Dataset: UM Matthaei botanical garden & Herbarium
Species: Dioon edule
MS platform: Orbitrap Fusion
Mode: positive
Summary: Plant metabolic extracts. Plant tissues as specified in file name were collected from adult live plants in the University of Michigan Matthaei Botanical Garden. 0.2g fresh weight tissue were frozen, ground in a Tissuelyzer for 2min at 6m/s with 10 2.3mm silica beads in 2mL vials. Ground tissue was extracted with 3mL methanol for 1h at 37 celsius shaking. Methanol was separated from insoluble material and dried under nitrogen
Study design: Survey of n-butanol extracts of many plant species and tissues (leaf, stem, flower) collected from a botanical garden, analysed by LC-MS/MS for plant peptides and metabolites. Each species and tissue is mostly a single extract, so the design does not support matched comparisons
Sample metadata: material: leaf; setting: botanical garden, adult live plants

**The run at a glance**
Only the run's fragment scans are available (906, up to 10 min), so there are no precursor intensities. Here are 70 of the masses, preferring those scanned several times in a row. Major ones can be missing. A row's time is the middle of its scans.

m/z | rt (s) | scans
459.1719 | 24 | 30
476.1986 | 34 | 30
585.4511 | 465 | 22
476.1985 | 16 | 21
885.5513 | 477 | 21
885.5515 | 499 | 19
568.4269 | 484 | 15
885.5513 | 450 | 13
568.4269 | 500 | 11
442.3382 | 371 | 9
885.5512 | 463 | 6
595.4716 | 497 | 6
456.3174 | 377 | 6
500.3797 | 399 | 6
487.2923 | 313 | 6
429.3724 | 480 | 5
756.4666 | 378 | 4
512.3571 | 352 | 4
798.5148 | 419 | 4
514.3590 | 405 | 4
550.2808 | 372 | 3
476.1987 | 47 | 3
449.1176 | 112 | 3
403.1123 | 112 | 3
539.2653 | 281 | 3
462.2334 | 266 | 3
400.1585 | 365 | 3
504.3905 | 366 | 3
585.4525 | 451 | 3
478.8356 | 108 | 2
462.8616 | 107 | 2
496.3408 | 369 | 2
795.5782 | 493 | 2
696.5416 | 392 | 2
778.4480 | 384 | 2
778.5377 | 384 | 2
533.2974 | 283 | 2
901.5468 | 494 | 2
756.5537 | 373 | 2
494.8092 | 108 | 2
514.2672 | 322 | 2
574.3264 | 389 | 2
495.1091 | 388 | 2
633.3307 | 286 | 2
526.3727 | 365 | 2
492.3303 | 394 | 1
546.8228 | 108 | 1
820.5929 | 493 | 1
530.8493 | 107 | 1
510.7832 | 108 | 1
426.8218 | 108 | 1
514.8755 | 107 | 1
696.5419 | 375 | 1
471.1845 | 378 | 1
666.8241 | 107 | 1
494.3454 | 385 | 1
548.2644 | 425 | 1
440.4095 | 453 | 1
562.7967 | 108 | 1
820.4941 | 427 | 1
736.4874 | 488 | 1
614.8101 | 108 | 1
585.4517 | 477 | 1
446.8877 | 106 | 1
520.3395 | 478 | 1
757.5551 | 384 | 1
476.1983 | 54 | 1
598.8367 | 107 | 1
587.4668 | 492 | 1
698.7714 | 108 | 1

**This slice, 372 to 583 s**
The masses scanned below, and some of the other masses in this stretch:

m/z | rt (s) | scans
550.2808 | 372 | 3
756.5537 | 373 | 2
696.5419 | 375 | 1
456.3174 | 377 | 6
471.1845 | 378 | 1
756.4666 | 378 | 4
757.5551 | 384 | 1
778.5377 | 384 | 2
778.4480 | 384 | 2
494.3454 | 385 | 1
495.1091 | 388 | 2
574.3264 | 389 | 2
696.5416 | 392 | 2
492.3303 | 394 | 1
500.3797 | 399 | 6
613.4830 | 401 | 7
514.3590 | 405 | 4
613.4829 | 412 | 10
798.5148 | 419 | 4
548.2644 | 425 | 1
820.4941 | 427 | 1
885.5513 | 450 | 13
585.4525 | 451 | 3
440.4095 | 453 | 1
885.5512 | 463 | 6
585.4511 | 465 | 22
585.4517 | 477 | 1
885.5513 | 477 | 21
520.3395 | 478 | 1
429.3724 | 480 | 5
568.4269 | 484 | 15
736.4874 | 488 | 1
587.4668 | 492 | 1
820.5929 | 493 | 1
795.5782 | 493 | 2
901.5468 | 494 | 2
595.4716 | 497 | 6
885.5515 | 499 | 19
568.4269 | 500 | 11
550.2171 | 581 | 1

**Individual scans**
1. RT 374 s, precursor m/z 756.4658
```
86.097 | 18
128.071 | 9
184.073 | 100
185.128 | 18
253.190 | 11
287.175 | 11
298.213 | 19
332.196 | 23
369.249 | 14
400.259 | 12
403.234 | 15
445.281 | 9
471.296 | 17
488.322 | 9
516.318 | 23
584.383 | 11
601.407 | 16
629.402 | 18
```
Small ions: 128.071 C6H10NO2+, 86.097 C5H12N+.

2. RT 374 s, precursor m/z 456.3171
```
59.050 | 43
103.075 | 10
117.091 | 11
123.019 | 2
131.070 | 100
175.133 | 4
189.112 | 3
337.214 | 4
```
C21H46NO9+; most likely C21H42O9 as [M+NH4]+. No structure assigned. (p = 0.99). Class: Organooxygen compounds.
Annotated peaks:
- 175.133: C9H19O3+
- 131.070: C6H11O3+
- 117.091: C6H13O2+
- 103.075: C5H11O2+
- 59.050: C3H7O+
Possible structures for C21H42O9 [M+NH4]+ (probability):
- CC(O)COC(C)COC(C)COC(C)COC(C)COC(C)COC(C)C(=O)O (in silico): 15%
- CC(O)COC(C)COC(C)COC(C)COC(C)COC(C)COCCC(=O)O: 5%
- none of these: 80%

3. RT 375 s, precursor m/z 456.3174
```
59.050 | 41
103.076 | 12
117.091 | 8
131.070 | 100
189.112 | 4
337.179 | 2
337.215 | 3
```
C21H46NO9+; most likely C21H42O9 as [M+NH4]+. No structure assigned. (p = 0.99).
Annotated peaks:
- 189.112: C9H17O4+
- 131.070: C6H11O3+
- 117.091: C6H13O2+
- 103.076: C5H11O2+
- 59.050: C3H7O+
Possible structures for C21H42O9 [M+NH4]+ (probability):
- CC(O)COC(C)COC(C)COC(C)COC(C)COC(C)COC(C)C(=O)O (in silico): 15%
- CC(O)COC(C)COC(C)COC(C)COC(C)COC(C)COCCC(=O)O: 5%
- none of these: 80%

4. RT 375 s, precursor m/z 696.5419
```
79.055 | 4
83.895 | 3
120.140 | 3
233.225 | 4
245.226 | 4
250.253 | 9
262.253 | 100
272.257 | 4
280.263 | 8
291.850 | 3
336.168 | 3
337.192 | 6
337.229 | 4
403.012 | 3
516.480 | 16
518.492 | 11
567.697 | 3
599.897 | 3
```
C40H74NO8+; most likely C40H73NO8 as [M+H]+. No structure assigned. (p = 0.95). Class: Sphingolipids.
Annotated peaks:
- 518.492: C34H64NO2+
- 516.480: C34H62NO2+
- 280.263: C18H34NO+
- 272.257: C16H34NO2+
- 262.253: C18H32N+
- 250.253: C17H32N+
- 245.226: C18H29+
- 79.055: C6H7+

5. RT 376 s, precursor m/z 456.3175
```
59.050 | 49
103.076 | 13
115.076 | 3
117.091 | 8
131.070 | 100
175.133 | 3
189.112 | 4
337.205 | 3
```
C21H46NO9+; most likely C21H42O9 as [M+NH4]+. No structure assigned. (p = 0.99). Class: Organooxygen compounds.
Annotated peaks:
- 131.070: C6H11O3+
- 117.091: C6H13O2+
- 103.076: C5H11O2+
- 59.050: C3H7O+
Possible structures for C21H42O9 [M+NH4]+ (probability):
- CC(O)COC(C)COC(C)COC(C)COC(C)COC(C)COC(C)C(=O)O (in silico): 15%
- CC(O)COC(C)COC(C)COC(C)COC(C)COC(C)COCCC(=O)O: 5%
- none of these: 80%

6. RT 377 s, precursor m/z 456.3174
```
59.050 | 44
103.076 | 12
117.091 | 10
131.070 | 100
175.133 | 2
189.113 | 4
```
C21H46NO9+; most likely C21H42O9 as [M+NH4]+. No structure assigned. (p = 0.99).
Annotated peaks:
- 189.113: C9H17O4+
- 131.070: C6H11O3+
- 117.091: C6H13O2+
- 103.076: C5H11O2+
- 59.050: C3H7O+
Possible structures for C21H42O9 [M+NH4]+ (probability):
- CC(O)COC(C)COC(C)COC(C)COC(C)COC(C)COC(C)C(=O)O (in silico): 15%
- CC(O)COC(C)COC(C)COC(C)COC(C)COC(C)COCCC(=O)O: 5%
- none of these: 80%

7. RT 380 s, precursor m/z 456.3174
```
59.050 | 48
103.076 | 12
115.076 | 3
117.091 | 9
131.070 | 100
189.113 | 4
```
C21H46NO9+; most likely C21H42O9 as [M+NH4]+. No structure assigned. (p = 0.99). Class: Organooxygen compounds.
Annotated peaks:
- 189.113: C9H17O4+
- 131.070: C6H11O3+
- 117.091: C6H13O2+
- 103.076: C5H11O2+
- 59.050: C3H7O+
Possible structures for C21H42O9 [M+NH4]+ (probability):
- CC(O)COC(C)COC(C)COC(C)COC(C)COC(C)COC(C)C(=O)O (in silico): 15%
- CC(O)COC(C)COC(C)COC(C)COC(C)COC(C)COCCC(=O)O: 5%
- none of these: 80%

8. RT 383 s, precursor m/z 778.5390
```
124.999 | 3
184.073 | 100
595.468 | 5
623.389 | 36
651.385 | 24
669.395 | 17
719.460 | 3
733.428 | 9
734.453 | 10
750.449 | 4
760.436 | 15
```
C44H77NO8P+; most likely C44H76NO8P as [M+H]+. No structure assigned. (p = 0.93). Class: Glycerophospholipids.
Annotated peaks:
- 184.073: C5H15NO4P+

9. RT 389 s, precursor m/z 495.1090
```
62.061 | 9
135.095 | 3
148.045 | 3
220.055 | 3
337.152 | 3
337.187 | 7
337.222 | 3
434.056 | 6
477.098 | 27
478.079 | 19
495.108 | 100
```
Neutral losses: H2O to 477.098. Small ions: 62.061 C2H8NO+. Ranked ion formulas (unconfirmed): C21H23N2O10S+, score 0.13.

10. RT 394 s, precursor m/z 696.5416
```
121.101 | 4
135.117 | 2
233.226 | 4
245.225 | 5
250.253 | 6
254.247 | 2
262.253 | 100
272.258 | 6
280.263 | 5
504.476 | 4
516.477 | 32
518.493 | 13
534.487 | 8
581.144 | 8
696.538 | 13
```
C40H74NO8+; most likely C40H73NO8 as [M+H]+. No structure assigned. (p = 0.96). Class: Sphingolipids.
Annotated peaks:
- 696.538: precursor
- 534.487: C34H64NO3+
- 518.493: C34H64NO2+
- 516.477: C34H62NO2+
- 280.263: C18H34NO+
- 272.258: C16H34NO2+
- 262.253: C18H32N+
- 250.253: C17H32N+

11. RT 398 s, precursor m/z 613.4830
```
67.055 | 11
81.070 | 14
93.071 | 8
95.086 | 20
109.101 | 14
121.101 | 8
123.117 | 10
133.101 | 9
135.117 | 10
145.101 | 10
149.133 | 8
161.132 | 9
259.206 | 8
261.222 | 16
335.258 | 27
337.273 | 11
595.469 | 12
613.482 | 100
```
C39H65O5+; most likely C39H64O5 as [M+H]+. No structure assigned. (p = 0.94). Class: Glycerolipids.
Annotated peaks:
- 613.482: precursor
- 337.273: C21H37O3+
- 335.258: C21H35O3+
- 261.222: C18H29O+
- 259.206: C18H27O+
- 161.132: C12H17+
- 149.133: C11H17+
- 145.101: C11H13+
- 135.117: C10H15+
- 133.101: C10H13+
- 123.117: C9H15+
- 121.101: C9H13+
- 109.101: C8H13+
- 95.086: C7H11+
- 93.071: C7H9+
- 81.070: C6H9+
- 67.055: C5H7+

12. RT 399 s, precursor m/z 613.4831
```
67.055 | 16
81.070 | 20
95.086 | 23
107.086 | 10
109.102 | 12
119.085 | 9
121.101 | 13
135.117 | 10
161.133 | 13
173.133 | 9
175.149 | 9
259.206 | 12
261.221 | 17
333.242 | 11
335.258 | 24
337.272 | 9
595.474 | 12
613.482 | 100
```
C39H65O5+; most likely C39H64O5 as [M+H]+. No structure assigned. (p = 0.94).
Annotated peaks:
- 613.482: precursor
- 595.474: C39H63O4+
- 337.272: C21H37O3+
- 335.258: C21H35O3+
- 333.242: C21H33O3+
- 261.221: C18H29O+
- 259.206: C18H27O+
- 175.149: C13H19+
- 173.133: C13H17+
- 161.133: C12H17+
- 135.117: C10H15+
- 121.101: C9H13+
- 119.085: C9H11+
- 109.102: C8H13+
- 107.086: C8H11+
- 95.086: C7H11+
- 81.070: C6H9+
- 67.055: C5H7+

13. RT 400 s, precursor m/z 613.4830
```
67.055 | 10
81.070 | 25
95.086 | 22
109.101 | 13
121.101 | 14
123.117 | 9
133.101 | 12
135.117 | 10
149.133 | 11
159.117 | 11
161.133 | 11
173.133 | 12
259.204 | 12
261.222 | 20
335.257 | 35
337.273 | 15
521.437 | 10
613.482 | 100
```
C39H65O5+; most likely C39H64O5 as [M+H]+. No structure assigned. (p = 0.95). Class: Glycerolipids.
Annotated peaks:
- 613.482: precursor
- 521.437: C36H57O2+
- 337.273: C21H37O3+
- 335.257: C21H35O3+
- 261.222: C18H29O+
- 173.133: C13H17+
- 161.133: C12H17+
- 159.117: C12H15+
- 149.133: C11H17+
- 135.117: C10H15+
- 133.101: C10H13+
- 123.117: C9H15+
- 121.101: C9H13+
- 109.101: C8H13+
- 95.086: C7H11+
- 81.070: C6H9+
- 67.055: C5H7+

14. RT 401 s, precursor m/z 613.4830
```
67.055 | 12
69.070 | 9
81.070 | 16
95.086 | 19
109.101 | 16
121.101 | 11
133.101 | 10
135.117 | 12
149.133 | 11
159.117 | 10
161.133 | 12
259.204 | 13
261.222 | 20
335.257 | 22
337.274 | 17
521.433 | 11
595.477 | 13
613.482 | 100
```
C39H65O5+; most likely C39H64O5 as [M+H]+. No structure assigned. (p = 0.94). Class: Glycerolipids.
Annotated peaks:
- 613.482: precursor
- 521.433: C36H57O2+
- 337.274: C21H37O3+
- 335.257: C21H35O3+
- 261.222: C18H29O+
- 161.133: C12H17+
- 159.117: C12H15+
- 149.133: C11H17+
- 135.117: C10H15+
- 133.101: C10H13+
- 121.101: C9H13+
- 109.101: C8H13+
- 95.086: C7H11+
- 81.070: C6H9+
- 69.070: C5H9+
- 67.055: C5H7+

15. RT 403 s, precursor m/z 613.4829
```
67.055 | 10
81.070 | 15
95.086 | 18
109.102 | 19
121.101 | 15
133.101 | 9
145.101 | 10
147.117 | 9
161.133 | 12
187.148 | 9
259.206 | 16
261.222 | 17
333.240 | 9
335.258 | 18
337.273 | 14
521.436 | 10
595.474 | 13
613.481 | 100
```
Composition C39H65O5+; not identified further. (p = 1.00). Class: Glycerolipids.
Annotated peaks:
- 613.481: precursor
- 595.474: C39H63O4+
- 521.436: C36H57O2+
- 337.273: C21H37O3+
- 335.258: C21H35O3+
- 261.222: C18H29O+
- 259.206: C18H27O+
- 187.148: C14H19+
- 161.133: C12H17+
- 147.117: C11H15+
- 145.101: C11H13+
- 133.101: C10H13+
- 121.101: C9H13+
- 109.102: C8H13+
- 95.086: C7H11+
- 81.070: C6H9+
- 67.055: C5H7+

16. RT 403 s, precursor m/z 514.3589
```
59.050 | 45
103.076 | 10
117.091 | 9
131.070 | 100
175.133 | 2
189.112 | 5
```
C24H52NO10+; most likely C24H48O10 as [M+NH4]+. No structure assigned. (p = 0.98).
Annotated peaks:
- 189.112: C9H17O4+
- 131.070: C6H11O3+
- 117.091: C6H13O2+
- 103.076: C5H11O2+
- 59.050: C3H7O+
Possible structures for C24H48O10 [M+NH4]+ (probability):
- CC(O)COC(C)COC(C)COC(C)COC(C)COC(C)COC(C)COC(C)C(=O)O (in silico): 16%
- CC(O)COC(C)COC(C)COC(C)C(=O)OC(C)COC(C)COC(C)COC(C)CO: 8%
- CC(O)COC(C)COC(C)COC(C)COC(C)COC(C)COC(C)COCCC(=O)O: 4%
- none of these: 72%

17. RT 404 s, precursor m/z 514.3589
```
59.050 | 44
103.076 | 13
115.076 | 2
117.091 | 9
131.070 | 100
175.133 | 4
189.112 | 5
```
C24H52NO10+; most likely C24H48O10 as [M+NH4]+. No structure assigned. (p = 0.98).
Annotated peaks:
- 189.112: C9H17O4+
- 175.133: C9H19O3+
- 131.070: C6H11O3+
- 117.091: C6H13O2+
- 103.076: C5H11O2+
- 59.050: C3H7O+
Possible structures for C24H48O10 [M+NH4]+ (probability):
- CC(O)COC(C)COC(C)COC(C)COC(C)COC(C)COC(C)COC(C)C(=O)O (in silico): 16%
- CC(O)COC(C)COC(C)COC(C)C(=O)OC(C)COC(C)COC(C)COC(C)CO: 8%
- CC(O)COC(C)COC(C)COC(C)COC(C)COC(C)COC(C)COCCC(=O)O: 4%
- none of these: 72%

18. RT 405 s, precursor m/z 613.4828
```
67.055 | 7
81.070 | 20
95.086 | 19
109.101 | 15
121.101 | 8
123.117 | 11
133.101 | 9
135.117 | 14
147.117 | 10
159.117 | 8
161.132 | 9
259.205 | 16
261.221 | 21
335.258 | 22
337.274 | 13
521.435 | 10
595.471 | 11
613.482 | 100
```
Composition C39H65O5+; not identified further. (p = 1.00). Class: Glycerolipids.
Annotated peaks:
- 613.482: precursor
- 595.471: C39H63O4+
- 521.435: C36H57O2+
- 337.274: C21H37O3+
- 335.258: C21H35O3+
- 261.221: C18H29O+
- 259.205: C18H27O+
- 161.132: C12H17+
- 159.117: C12H15+
- 147.117: C11H15+
- 135.117: C10H15+
- 133.101: C10H13+
- 123.117: C9H15+
- 121.101: C9H13+
- 109.101: C8H13+
- 95.086: C7H11+
- 81.070: C6H9+
- 67.055: C5H7+

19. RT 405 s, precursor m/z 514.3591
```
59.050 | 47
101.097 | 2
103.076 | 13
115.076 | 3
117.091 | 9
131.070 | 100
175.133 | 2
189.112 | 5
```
C24H52NO10+; most likely C24H48O10 as [M+NH4]+. No structure assigned. (p = 0.98).
Annotated peaks:
- 189.112: C9H17O4+
- 131.070: C6H11O3+
- 117.091: C6H13O2+
- 103.076: C5H11O2+
- 59.050: C3H7O+
Possible structures for C24H48O10 [M+NH4]+ (probability):
- CC(O)COC(C)COC(C)COC(C)COC(C)COC(C)COC(C)COC(C)C(=O)O (in silico): 16%
- CC(O)COC(C)COC(C)COC(C)C(=O)OC(C)COC(C)COC(C)COC(C)CO: 8%
- CC(O)COC(C)COC(C)COC(C)COC(C)COC(C)COC(C)COCCC(=O)O: 4%
- none of these: 72%

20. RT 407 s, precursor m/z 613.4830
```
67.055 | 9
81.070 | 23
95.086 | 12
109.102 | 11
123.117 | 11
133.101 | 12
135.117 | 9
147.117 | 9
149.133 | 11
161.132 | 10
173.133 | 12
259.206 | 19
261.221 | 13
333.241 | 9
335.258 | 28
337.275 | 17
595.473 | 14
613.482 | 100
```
Composition C39H65O5+; not identified further. (p = 1.00).
Annotated peaks:
- 613.482: precursor
- 595.473: C39H63O4+
- 337.275: C21H37O3+
- 335.258: C21H35O3+
- 333.241: C21H33O3+
- 261.221: C18H29O+
- 259.206: C18H27O+
- 173.133: C13H17+
- 161.132: C12H17+
- 149.133: C11H17+
- 147.117: C11H15+
- 135.117: C10H15+
- 133.101: C10H13+
- 123.117: C9H15+
- 109.102: C8H13+
- 95.086: C7H11+
- 81.070: C6H9+
- 67.055: C5H7+

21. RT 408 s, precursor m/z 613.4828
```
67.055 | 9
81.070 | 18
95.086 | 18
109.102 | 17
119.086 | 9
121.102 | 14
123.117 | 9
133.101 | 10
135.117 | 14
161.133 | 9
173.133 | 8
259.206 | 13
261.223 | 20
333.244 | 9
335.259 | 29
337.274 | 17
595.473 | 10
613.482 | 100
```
Composition C39H65O5+; not identified further. (p = 1.00). Class: Glycerolipids.
Annotated peaks:
- 613.482: precursor
- 595.473: C39H63O4+
- 337.274: C21H37O3+
- 335.259: C21H35O3+
- 333.244: C21H33O3+
- 261.223: C18H29O+
- 259.206: C18H27O+
- 173.133: C13H17+
- 161.133: C12H17+
- 135.117: C10H15+
- 133.101: C10H13+
- 123.117: C9H15+
- 121.102: C9H13+
- 119.086: C9H11+
- 109.102: C8H13+
- 95.086: C7H11+
- 81.070: C6H9+
- 67.055: C5H7+

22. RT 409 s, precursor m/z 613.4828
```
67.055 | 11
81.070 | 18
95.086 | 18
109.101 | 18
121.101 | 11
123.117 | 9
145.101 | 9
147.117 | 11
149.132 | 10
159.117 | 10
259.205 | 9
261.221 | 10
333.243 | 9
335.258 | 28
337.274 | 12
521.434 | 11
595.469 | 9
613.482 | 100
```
Composition C39H65O5+; not identified further. (p = 1.00). Class: Glycerolipids.
Annotated peaks:
- 613.482: precursor
- 521.434: C36H57O2+
- 337.274: C21H37O3+
- 335.258: C21H35O3+
- 333.243: C21H33O3+
- 261.221: C18H29O+
- 259.205: C18H27O+
- 159.117: C12H15+
- 149.132: C11H17+
- 147.117: C11H15+
- 145.101: C11H13+
- 123.117: C9H15+
- 121.101: C9H13+
- 109.101: C8H13+
- 95.086: C7H11+
- 81.070: C6H9+
- 67.055: C5H7+

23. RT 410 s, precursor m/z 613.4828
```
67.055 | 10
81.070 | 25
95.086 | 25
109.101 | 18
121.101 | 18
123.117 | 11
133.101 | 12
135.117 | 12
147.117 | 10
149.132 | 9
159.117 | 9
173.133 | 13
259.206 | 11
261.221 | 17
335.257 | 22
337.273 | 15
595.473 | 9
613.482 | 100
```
Composition C39H65O5+; not identified further. (p = 1.00). Class: Glycerolipids.
Annotated peaks:
- 613.482: precursor
- 595.473: C39H63O4+
- 337.273: C21H37O3+
- 335.257: C21H35O3+
- 261.221: C18H29O+
- 259.206: C18H27O+
- 173.133: C13H17+
- 159.117: C12H15+
- 149.132: C11H17+
- 147.117: C11H15+
- 135.117: C10H15+
- 133.101: C10H13+
- 123.117: C9H15+
- 121.101: C9H13+
- 109.101: C8H13+
- 95.086: C7H11+
- 81.070: C6H9+
- 67.055: C5H7+

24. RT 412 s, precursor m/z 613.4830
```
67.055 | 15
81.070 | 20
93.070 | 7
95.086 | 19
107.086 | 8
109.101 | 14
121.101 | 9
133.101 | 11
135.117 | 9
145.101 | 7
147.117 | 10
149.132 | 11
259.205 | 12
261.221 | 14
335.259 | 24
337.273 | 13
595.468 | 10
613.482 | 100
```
Composition C39H65O5+; not identified further. (p = 1.00).
Annotated peaks:
- 613.482: precursor
- 337.273: C21H37O3+
- 335.259: C21H35O3+
- 261.221: C18H29O+
- 259.205: C18H27O+
- 149.132: C11H17+
- 147.117: C11H15+
- 145.101: C11H13+
- 135.117: C10H15+
- 133.101: C10H13+
- 121.101: C9H13+
- 109.101: C8H13+
- 107.086: C8H11+
- 95.086: C7H11+
- 93.070: C7H9+
- 81.070: C6H9+
- 67.055: C5H7+

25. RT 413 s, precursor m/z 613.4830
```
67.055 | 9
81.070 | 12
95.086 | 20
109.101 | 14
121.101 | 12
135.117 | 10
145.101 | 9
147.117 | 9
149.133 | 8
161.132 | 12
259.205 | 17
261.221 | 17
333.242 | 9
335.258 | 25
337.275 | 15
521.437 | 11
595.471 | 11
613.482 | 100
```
Composition C39H65O5+; not identified further. (p = 1.00). Class: Glycerolipids.
Annotated peaks:
- 613.482: precursor
- 595.471: C39H63O4+
- 521.437: C36H57O2+
- 337.275: C21H37O3+
- 335.258: C21H35O3+
- 333.242: C21H33O3+
- 261.221: C18H29O+
- 259.205: C18H27O+
- 161.132: C12H17+
- 149.133: C11H17+
- 147.117: C11H15+
- 145.101: C11H13+
- 135.117: C10H15+
- 121.101: C9H13+
- 109.101: C8H13+
- 95.086: C7H11+
- 81.070: C6H9+
- 67.055: C5H7+

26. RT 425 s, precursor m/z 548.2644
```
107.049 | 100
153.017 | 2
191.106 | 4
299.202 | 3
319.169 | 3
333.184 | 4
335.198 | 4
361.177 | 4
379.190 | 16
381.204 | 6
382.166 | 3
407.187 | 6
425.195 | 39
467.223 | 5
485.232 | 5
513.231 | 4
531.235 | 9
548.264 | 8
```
Small ions: 107.049 C7H7O+. Ranked ion formulas (unconfirmed): C24H42N3O9S+, score 0.34.

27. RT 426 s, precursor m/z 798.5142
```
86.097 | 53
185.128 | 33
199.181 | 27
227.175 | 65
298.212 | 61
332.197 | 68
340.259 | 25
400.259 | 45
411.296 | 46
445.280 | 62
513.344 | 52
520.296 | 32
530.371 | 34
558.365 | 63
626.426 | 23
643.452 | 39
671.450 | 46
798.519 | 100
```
Small ions: 86.097 C5H12N+.

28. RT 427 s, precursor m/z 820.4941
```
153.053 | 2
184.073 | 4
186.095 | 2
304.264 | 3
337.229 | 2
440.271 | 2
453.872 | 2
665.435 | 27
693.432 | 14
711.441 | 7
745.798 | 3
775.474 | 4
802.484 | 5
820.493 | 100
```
Best ion formula, uncertain: C42H67N7NaO8+. (p = 0.70).
Annotated peaks:
- 820.493: precursor
- 802.484: C42H65N7NaO7+
- 775.474: C41H64N6NaO7+
- 711.441: C36H60N6NaO7+
- 665.435: C35H58N6NaO5+
- 337.229: C22H29N2O+
- 304.264: C20H34NO+

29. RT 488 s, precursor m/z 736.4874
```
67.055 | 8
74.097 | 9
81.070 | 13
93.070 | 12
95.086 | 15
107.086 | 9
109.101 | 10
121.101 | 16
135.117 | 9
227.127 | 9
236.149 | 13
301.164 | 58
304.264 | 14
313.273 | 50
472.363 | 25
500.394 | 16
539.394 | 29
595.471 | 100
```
Best ion formula, uncertain: C41H71NO8P+.

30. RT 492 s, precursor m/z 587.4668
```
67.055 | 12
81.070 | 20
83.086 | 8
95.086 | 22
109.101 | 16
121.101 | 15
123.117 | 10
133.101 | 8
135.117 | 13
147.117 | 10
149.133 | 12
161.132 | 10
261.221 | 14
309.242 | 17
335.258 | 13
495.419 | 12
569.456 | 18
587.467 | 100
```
C37H63O5+; most likely C37H62O5 as [M+H]+. No structure assigned. (p = 0.87). Class: Glycerolipids.
Annotated peaks:
- 587.467: precursor
- 569.456: C37H61O4+
- 495.419: C34H55O2+
- 335.258: C21H35O3+
- 309.242: C19H33O3+
- 261.221: C18H29O+
- 161.132: C12H17+
- 149.133: C11H17+
- 147.117: C11H15+
- 135.117: C10H15+
- 133.101: C10H13+
- 123.117: C9H15+
- 121.101: C9H13+
- 109.101: C8H13+
- 95.086: C7H11+
- 83.086: C6H11+
- 81.070: C6H9+
- 67.055: C5H7+

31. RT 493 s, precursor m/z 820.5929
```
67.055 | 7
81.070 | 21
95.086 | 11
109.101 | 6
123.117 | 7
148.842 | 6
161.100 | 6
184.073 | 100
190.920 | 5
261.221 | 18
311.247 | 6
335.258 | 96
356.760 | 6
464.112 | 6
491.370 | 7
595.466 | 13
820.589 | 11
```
Small ions: 123.117 C9H15+, 109.101 C8H13+, 95.086 C7H11+, 81.070 C6H9+, 67.055 C5H7+.

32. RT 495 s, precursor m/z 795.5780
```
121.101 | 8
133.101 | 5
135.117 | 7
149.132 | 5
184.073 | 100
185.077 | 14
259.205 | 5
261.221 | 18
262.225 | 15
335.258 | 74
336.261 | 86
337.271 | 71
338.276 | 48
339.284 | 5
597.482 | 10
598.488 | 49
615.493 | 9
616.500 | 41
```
Small ions: 149.132 C11H17+, 135.117 C10H15+, 133.101 C10H13+, 121.101 C9H13+.

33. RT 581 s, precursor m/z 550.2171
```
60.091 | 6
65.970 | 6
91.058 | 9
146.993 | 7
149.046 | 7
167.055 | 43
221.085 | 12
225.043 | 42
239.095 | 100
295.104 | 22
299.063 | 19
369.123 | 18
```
Likely siloxane background ion. (p = 0.95)

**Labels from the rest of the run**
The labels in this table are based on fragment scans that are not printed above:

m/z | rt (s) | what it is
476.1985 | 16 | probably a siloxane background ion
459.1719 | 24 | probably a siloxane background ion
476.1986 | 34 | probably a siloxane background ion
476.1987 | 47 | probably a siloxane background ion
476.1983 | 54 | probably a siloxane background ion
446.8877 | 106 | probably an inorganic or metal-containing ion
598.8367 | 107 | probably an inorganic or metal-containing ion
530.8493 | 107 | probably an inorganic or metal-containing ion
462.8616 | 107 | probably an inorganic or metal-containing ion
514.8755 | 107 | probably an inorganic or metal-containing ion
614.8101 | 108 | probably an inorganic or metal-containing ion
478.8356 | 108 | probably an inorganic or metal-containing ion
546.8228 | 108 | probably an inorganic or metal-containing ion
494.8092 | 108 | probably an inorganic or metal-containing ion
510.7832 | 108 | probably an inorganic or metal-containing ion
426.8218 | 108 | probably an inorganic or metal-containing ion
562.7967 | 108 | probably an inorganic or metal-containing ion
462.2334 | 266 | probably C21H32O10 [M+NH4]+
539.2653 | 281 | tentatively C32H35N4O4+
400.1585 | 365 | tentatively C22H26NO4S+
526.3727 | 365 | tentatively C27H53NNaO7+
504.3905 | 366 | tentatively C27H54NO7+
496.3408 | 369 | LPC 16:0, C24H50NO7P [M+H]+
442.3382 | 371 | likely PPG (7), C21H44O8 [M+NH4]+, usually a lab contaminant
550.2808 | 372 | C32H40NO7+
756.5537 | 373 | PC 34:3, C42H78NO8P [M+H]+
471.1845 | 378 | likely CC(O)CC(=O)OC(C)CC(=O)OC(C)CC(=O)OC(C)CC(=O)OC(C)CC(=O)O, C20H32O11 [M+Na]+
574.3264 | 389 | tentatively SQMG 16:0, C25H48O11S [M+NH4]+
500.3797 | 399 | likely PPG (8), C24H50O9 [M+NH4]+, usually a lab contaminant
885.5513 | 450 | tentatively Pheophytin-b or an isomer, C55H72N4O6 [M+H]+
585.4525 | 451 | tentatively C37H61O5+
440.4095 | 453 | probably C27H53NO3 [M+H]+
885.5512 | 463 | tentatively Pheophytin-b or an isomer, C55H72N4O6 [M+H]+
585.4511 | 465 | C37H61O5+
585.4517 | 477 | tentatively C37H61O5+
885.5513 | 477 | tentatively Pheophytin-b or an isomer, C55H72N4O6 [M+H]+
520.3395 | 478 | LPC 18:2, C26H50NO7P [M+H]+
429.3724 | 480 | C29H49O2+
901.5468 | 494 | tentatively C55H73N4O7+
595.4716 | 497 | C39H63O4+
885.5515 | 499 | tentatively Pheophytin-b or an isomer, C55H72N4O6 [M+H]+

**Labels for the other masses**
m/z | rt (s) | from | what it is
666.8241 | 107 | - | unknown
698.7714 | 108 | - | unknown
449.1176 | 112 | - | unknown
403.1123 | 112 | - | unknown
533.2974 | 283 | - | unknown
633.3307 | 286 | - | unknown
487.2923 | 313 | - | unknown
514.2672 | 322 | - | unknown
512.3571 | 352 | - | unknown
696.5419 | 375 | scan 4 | probably C40H73NO8 [M+H]+
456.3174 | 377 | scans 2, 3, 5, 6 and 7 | probably C21H42O9 [M+NH4]+
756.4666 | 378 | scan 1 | unknown
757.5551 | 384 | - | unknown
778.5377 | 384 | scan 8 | probably C44H76NO8P [M+H]+
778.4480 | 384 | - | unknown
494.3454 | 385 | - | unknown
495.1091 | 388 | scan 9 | unknown
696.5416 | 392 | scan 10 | probably C40H73NO8 [M+H]+
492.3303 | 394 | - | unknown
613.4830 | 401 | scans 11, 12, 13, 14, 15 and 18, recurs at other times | probably C39H64O5 [M+H]+ (perhaps background, or a peak's tail)
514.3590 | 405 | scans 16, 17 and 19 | probably C24H48O10 [M+NH4]+
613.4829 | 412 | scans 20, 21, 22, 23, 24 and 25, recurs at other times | C39H65O5+ (perhaps background, or a peak's tail)
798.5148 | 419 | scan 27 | unknown
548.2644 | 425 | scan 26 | unknown
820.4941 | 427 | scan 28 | tentatively C42H67N7NaO8+
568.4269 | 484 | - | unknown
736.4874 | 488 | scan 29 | tentatively C41H71NO8P+
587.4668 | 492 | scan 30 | probably C37H62O5 [M+H]+
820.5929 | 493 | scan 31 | unknown
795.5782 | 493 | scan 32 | unknown
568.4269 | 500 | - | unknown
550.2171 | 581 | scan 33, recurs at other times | probably a siloxane background ion (perhaps background, or a peak's tail)